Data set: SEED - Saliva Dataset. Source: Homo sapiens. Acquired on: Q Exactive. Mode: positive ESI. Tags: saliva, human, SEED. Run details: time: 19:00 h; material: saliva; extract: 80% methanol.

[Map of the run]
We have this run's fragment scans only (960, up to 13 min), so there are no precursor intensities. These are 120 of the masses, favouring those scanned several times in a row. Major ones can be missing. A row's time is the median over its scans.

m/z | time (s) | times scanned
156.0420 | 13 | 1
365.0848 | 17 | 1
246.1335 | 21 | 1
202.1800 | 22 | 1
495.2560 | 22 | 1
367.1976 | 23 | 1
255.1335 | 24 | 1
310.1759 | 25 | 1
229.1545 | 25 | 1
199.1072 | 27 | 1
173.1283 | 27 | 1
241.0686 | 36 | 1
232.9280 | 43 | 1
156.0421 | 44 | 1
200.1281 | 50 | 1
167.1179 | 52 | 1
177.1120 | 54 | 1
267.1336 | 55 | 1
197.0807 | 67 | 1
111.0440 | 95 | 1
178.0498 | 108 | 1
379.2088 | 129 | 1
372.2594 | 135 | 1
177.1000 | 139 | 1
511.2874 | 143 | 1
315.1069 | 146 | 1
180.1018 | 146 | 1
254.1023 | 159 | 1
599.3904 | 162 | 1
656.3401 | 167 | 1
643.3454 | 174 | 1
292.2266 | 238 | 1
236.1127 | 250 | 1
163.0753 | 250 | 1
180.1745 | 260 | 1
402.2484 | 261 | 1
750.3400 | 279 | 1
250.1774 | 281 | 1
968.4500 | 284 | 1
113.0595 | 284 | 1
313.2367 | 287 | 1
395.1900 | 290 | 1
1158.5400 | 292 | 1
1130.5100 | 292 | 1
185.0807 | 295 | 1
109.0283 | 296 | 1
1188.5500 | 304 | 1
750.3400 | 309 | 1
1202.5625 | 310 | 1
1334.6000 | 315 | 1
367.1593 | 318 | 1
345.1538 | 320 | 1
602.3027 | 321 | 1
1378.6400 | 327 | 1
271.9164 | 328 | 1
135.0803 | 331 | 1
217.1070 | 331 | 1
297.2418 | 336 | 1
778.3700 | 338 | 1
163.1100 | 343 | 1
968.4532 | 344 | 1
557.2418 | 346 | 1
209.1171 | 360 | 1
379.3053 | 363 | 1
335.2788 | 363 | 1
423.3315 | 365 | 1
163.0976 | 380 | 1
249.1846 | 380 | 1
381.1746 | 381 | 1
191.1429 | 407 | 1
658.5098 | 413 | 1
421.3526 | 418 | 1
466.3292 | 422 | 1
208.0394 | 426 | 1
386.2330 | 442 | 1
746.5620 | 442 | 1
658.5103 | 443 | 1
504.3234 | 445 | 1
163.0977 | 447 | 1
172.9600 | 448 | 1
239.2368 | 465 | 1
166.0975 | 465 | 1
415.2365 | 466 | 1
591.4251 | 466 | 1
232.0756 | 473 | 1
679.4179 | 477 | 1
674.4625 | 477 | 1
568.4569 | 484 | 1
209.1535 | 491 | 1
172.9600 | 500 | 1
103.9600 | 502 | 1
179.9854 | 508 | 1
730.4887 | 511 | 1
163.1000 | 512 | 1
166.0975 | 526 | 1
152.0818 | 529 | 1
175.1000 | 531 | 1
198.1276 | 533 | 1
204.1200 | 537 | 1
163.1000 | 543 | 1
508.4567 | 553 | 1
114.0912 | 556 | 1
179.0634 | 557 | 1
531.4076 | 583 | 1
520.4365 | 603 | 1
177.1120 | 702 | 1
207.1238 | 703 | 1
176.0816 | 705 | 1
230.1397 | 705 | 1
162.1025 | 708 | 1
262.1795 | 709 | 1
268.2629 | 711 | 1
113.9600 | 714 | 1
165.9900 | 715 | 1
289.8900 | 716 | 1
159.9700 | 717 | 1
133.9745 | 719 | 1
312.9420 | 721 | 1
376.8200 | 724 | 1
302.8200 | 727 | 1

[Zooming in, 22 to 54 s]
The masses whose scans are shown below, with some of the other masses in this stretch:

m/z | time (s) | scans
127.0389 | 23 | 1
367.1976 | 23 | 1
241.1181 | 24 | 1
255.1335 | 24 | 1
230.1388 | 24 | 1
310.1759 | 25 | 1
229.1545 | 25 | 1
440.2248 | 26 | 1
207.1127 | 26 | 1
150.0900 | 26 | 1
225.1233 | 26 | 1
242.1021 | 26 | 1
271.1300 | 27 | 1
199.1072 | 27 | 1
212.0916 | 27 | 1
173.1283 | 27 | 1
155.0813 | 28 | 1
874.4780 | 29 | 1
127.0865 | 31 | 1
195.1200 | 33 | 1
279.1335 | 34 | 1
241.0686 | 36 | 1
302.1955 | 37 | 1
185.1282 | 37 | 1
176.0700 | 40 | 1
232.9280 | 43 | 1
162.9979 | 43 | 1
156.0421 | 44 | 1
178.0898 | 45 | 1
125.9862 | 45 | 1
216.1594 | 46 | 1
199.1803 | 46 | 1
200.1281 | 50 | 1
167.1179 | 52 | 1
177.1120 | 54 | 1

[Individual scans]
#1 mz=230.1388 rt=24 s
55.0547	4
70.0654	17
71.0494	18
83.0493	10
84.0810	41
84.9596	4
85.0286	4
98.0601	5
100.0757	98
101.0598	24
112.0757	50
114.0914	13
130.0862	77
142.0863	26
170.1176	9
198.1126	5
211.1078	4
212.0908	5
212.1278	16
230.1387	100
Ion formula C11H20NO4+; adduct and structure open.
Fragment ions: 230.1387: precursor; 212.1278: C11H18NO3+ (loss of H2O); 198.1126: C10H16NO3+ (loss of CH4O); 170.1176: C9H16NO2+ (loss of C2H4O2); 142.0863: C7H12NO2+ (loss of C4H8O2); 130.0862: C6H12NO2+; 114.0914: C6H12NO+; 112.0757: C6H10NO+; 101.0598: C5H9O2+; 100.0757: C5H10NO+; 98.0601: C5H8NO+; 85.0286: C4H5O2+; 84.0810: C5H10N+; 83.0493: C5H7O+; 71.0494: C4H7O+; 70.0654: C4H8N+; 55.0547: C4H7+

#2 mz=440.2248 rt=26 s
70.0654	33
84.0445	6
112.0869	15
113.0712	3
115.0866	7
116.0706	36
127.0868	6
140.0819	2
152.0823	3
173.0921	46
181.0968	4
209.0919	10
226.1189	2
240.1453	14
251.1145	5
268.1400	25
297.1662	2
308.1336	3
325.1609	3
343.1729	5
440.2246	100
C18H30N7O6+; most likely C18H29N7O6 as [M+H]+. No structure assigned. Class: Polypeptides.
Candidates for C18H29N7O6 [M+H]+, with the chance of each: N=C(N)NCCCC(NC(=O)C1CCC(=O)N1)C(=O)NCC(=O)N1CCCC1C(=O)O (in silico) (0.21); other (0.79)
Fragment ions: 440.2246: precursor; 343.1729: C13H23N6O5+ (loss of C5H7NO); 325.1609: C13H21N6O4+; 297.1662: C12H21N6O3+; 268.1400: C11H18N5O3+; 251.1145: C11H15N4O3+; 240.1453: C10H18N5O2+; 226.1189: C10H16N3O3+; 209.0919: C10H13N2O3+; 181.0968: C9H13N2O2+; 173.0921: C7H13N2O3+; 152.0823: C7H10N3O+; 140.0819: C6H10N3O+; 127.0868: C6H11N2O+; 116.0706: C5H10NO2+; 115.0866: C5H11N2O+; 113.0712: C5H9N2O+; 112.0869: C5H10N3+; 84.0445: C4H6NO+; 70.0654: C4H8N+

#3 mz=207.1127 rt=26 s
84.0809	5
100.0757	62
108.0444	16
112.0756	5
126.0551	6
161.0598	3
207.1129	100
Ion formula C11H15N2O2+; adduct and structure open.
Fragment ions: 207.1129: precursor; 161.0598: C10H9O2+ (loss of CH6N2); 126.0551: C6H8NO2+ (loss of C5H7N); 112.0756: C6H10NO+ (loss of C5H5NO); 108.0444: C6H6NO+ (loss of C5H9NO); 100.0757: C5H10NO+; 84.0809: C5H10N+

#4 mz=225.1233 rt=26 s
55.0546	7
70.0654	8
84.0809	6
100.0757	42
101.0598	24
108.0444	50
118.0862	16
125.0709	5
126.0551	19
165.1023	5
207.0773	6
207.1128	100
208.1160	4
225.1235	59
C11H17N2O3+; most likely C11H16N2O3 as [M+H]+. No structure assigned.
Fragment ions: 225.1235: precursor; 207.1128: C11H15N2O2+ (loss of H2O); 165.1023: C9H13N2O+ (loss of C2H4O2); 126.0551: C6H8NO2+ (loss of C5H9NO); 125.0709: C6H9N2O+; 118.0862: C5H12NO2+; 108.0444: C6H6NO+; 101.0598: C5H9O2+; 100.0757: C5H10NO+; 84.0809: C5H10N+; 70.0654: C4H8N+; 55.0546: C4H7+

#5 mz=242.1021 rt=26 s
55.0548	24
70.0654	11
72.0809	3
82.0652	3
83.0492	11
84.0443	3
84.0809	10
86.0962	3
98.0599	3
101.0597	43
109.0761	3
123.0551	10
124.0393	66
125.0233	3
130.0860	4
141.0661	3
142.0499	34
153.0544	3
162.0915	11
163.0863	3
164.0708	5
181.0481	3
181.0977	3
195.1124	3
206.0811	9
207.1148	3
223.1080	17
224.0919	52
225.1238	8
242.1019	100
C11H16NO5+; most likely C11H15NO5 as [M+H]+. No structure assigned.
Fragment ions: 242.1019: precursor; 224.0919: C11H14NO4+ (loss of H2O); 206.0811: C11H12NO3+ (loss of 2 H2O); 164.0708: C9H10NO2+ (loss of C2H6O3); 162.0915: C10H12NO+ (loss of CH4O4); 153.0544: C8H9O3+ (loss of C3H7NO2); 142.0499: C6H8NO3+; 130.0860: C6H12NO2+; 125.0233: C6H5O3+; 124.0393: C6H6NO2+; 101.0597: C5H9O2+; 98.0599: C5H8NO+; 86.0962: C5H12N+; 84.0809: C5H10N+; 84.0443: C4H6NO+; 83.0492: C5H7O+; 82.0652: C5H8N+; 72.0809: C4H10N+; 70.0654: C4H8N+; 55.0548: C4H7+

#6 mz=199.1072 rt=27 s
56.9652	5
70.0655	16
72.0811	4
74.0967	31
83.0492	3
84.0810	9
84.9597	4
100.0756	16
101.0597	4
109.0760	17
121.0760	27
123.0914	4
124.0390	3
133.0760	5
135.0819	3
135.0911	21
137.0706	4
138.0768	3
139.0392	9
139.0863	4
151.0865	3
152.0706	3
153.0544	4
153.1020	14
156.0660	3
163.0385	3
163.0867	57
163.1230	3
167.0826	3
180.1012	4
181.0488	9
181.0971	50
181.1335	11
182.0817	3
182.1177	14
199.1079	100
C9H15N2O3+; most likely C9H14N2O3 as [M+H]+. No structure assigned. Class: Diazines.
Candidates for C9H14N2O3 [M+H]+, with the chance of each: 2-Methyl-3-(2',3',4'-trihydroxybutyl)pyrazine, Cc1nccnc1CC(O)C(O)CO (0.25); 4-(6-methylpyrazin-2-yl)butane-1,2,3-triol, Cc1cncc(CC(O)C(O)CO)n1 (0.22); other (0.53)
Fragment ions: 199.1079: precursor; 182.0817: C9H12NO3+ (loss of NH3); 181.0971: C9H13N2O2+ (loss of H2O); 163.0867: C9H11N2O+ (loss of 2 H2O); 156.0660: C7H10NO3+ (loss of C2H5N); 153.1020: C8H13N2O+ (loss of CH2O2); 153.0544: C8H9O3+ (loss of CH6N2); 152.0706: C8H10NO2+ (loss of CH5NO); 151.0865: C8H11N2O+ (loss of CH4O2); 139.0863: C7H11N2O+ (loss of C2H4O2); 139.0392: C7H7O3+ (loss of C2H8N2); 137.0706: C7H9N2O+ (loss of C2H6O2); 135.0911: C8H11N2+ (loss of CH2O2 + H2O); 133.0760: C8H9N2+; 124.0390: C6H6NO2+ (loss of C3H9NO); 123.0914: C7H11N2+ (loss of C2H4O3); 121.0760: C7H9N2+ (loss of C2H6O3); 109.0760: C6H9N2+ (loss of C3H6O3); 101.0597: C5H9O2+ (loss of C4H6N2O); 100.0756: C5H10NO+ (loss of C4H5NO2); 84.0810: C5H10N+; 83.0492: C5H7O+; 74.0967: C4H12N+; 72.0811: C4H10N+; 70.0655: C4H8N+

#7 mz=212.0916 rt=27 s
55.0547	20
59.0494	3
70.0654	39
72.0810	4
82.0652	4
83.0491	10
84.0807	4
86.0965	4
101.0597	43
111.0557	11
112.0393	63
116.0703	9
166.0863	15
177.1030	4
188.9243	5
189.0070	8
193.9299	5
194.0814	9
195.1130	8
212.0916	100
C10H14NO4+; most likely C10H13NO4 as [M+H]+. No structure assigned.
Fragment ions: 212.0916: precursor; 194.0814: C10H12NO3+ (loss of H2O); 166.0863: C9H12NO2+ (loss of CH2O2); 116.0703: C5H10NO2+ (loss of C5H4O2); 112.0393: C5H6NO2+; 101.0597: C5H9O2+; 84.0807: C5H10N+; 83.0491: C5H7O+; 82.0652: C5H8N+; 72.0810: C4H10N+; 70.0654: C4H8N+; 59.0494: C3H7O+; 55.0547: C4H7+

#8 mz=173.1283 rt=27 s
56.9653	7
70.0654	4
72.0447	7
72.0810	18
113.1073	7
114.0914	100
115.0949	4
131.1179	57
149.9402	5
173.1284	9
Neutral formula C8H16N2O2 ([M+H]+); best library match N-(4-acetamidobutyl)acetamide, SMILES CC(=O)NCCCCNC(C)=O. Belongs to Carboxylic acids and derivatives.
Fragment ions: 173.1284: precursor; 131.1179: C6H15N2O+ (loss of C2H2O); 114.0914: C6H12NO+ (loss of C2H5NO); 113.1073: C6H13N2+ (loss of C2H4O2); 72.0810: C4H10N+; 72.0447: C3H6NO+; 70.0654: C4H8N+

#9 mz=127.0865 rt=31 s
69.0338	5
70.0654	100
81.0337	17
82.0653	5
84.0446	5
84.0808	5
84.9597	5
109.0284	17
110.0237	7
Ion formula C6H11N2O+; adduct and structure open. May be an in-source fragment.
Fragment ions: 84.0808: C5H10N+ (loss of HNCO); 84.0446: C4H6NO+ (loss of C2H5N); 82.0653: C5H8N+ (loss of CH3NO); 81.0337: C5H5O+ (loss of CH6N2); 70.0654: C4H8N+ (loss of C2H3NO); 69.0338: C4H5O+ (loss of C2H6N2)

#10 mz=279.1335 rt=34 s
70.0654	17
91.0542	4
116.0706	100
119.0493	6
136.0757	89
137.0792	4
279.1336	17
tyrosyl-proline, C14H18N2O4, [M+H]+, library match (level 2). SMILES NC(Cc1ccc(O)cc1)C(=O)N1CCCC1C(=O)O.
Fragment ions: 279.1336: precursor; 136.0757: C8H10NO+ tyrosine immonium; 119.0493: C8H7O+; 116.0706: C5H10NO2+; 91.0542: C7H7+ benzyl/tropylium; 70.0654: C4H8N+ pyrrolinium (proline/pyrrolidine immonium)

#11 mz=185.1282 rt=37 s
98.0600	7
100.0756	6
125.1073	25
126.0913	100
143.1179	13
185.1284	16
Ion formula C9H17N2O2+; adduct and structure open. Class: Pyrrolidines.
Fragment ions: 185.1284: precursor; 143.1179: C7H15N2O+ (loss of C2H2O); 126.0913: C7H12NO+ (loss of C2H5NO); 125.1073: C7H13N2+ (loss of C2H4O2); 100.0756: C5H10NO+ (loss of C4H7NO); 98.0600: C5H8NO+ (loss of C4H9NO)

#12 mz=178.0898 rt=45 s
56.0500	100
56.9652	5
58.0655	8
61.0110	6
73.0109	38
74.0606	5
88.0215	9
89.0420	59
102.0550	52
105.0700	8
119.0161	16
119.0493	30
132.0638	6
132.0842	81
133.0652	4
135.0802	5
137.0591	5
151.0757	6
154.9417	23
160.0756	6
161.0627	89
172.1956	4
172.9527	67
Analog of Methionine (CSCCC(N)C(=O)O); mass difference +28.0313, +C2H4. So [M+H]+ of C7H15NO2S. The scaffold is a hypothesis.
Fragment ions: 161.0627: C7H13O2S+ (loss of NH3); 132.0842: C6H14NS+ (loss of CH2O2); 102.0550: C4H8NO2+ (loss of C3H8S); 89.0420: C4H9S+ (loss of C3H7NO2); 74.0606: C3H8NO+; 73.0109: C3H5S+; 61.0110: C2H5S+; 56.0500: C3H6N+

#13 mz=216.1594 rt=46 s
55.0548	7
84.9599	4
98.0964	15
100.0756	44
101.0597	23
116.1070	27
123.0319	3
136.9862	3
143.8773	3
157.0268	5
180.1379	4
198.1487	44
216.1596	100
C11H22NO3+; most likely C11H21NO3 as [M+H]+. No structure assigned.
Fragment ions: 216.1596: precursor; 198.1487: C11H20NO2+ (loss of H2O); 180.1379: C11H18NO+ (loss of 2 H2O); 116.1070: C6H14NO+; 101.0597: C5H9O2+; 100.0756: C5H10NO+; 98.0964: C6H12N+; 55.0548: C4H7+

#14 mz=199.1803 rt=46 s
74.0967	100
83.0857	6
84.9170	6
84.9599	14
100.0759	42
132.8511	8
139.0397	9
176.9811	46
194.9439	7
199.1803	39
C11H23N2O+; most likely C11H22N2O as [M+H]+. No structure assigned.
Candidates for C11H22N2O [M+H]+, with the chance of each: 3-cyclohexyl-1,1-diethylurea, CCN(CC)C(=O)NC1CCCCC1 (0.15); other (0.85)
Fragment ions: 199.1803: precursor; 100.0759: C5H10NO+ (loss of C6H13N); 83.0857: C6H11+; 74.0967: C4H12N+

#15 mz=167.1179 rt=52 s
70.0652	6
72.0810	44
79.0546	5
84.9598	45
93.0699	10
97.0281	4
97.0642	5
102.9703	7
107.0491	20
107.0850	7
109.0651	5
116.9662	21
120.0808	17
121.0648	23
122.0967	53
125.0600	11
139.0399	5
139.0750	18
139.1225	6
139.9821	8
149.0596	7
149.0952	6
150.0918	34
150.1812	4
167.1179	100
Ion formula C9H15N2O+; adduct and structure open.
Candidates for C9H14N2O [M+H]+, with the chance of each: NCCCCn1cccc1C=O (in silico) (0.12); NCCCCc1ccc(C=O)[nH]1 (in silico) (0.04); other (0.84)
Fragment ions: 167.1179: precursor; 150.0918: C9H12NO+ (loss of NH3); 139.1225: C8H15N2+ (loss of CO); 122.0967: C8H12N+ (loss of CH3NO); 121.0648: C8H9O+ (loss of CH6N2); 120.0808: C8H10N+ (loss of CH5NO); 109.0651: C7H9O+ (loss of C2H6N2); 107.0850: C8H11+ (loss of CH4N2O); 107.0491: C7H7O+ (loss of C2H8N2); 97.0642: C6H9O+ (loss of C3H6N2); 93.0699: C7H9+ (loss of C2H6N2O); 79.0546: C6H7+ (loss of C3H8N2O); 72.0810: C4H10N+ (loss of C5H5NO); 70.0652: C4H8N+ (loss of C5H7NO)

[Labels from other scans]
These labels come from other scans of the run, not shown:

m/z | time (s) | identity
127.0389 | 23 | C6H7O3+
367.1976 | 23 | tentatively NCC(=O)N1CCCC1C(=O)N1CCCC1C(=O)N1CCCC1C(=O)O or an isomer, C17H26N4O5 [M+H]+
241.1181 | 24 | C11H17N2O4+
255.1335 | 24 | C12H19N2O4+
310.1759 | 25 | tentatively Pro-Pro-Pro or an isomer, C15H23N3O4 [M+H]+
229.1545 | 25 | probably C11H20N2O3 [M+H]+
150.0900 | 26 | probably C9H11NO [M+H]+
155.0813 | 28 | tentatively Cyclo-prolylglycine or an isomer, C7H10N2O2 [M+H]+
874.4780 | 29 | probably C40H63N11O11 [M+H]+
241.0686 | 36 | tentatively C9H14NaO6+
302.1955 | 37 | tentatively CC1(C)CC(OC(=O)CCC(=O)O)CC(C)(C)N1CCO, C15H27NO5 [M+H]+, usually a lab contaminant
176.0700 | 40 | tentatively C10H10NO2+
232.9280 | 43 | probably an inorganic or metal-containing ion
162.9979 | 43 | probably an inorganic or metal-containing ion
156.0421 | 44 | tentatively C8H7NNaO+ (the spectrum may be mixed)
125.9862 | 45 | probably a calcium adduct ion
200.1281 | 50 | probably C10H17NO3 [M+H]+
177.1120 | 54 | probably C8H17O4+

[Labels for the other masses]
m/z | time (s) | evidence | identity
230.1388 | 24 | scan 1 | C11H20NO4+
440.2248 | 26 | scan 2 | probably C18H29N7O6 [M+H]+
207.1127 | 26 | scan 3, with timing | probably [M+H-H2O]+ of the molecule that gives 225.1233 (C11H16N2O3)
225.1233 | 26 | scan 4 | probably C11H16N2O3 [M+H]+
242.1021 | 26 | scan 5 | probably C11H15NO5 [M+H]+
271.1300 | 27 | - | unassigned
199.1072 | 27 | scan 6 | probably C9H14N2O3 [M+H]+
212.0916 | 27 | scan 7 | probably C10H13NO4 [M+H]+
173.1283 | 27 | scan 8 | putatively N-(4-acetamidobutyl)acetamide, C8H16N2O2 [M+H]+
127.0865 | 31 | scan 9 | C6H11N2O+
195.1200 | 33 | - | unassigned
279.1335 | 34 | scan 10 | putatively tyrosyl-proline, C14H18N2O4 [M+H]+
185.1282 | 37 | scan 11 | C9H17N2O2+
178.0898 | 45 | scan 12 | probably C7H15NO2S [M+H]+
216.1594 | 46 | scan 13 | probably C11H21NO3 [M+H]+
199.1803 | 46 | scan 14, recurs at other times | probably C11H22N2O [M+H]+ (perhaps background, or a peak's tail)
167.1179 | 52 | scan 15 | C9H15N2O+

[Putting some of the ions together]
- At 26 s, 2 masses probably come from one molecule, C11H16N2O3: 225.1233 [M+H]+ and 207.1127 [M+H-H2O]+.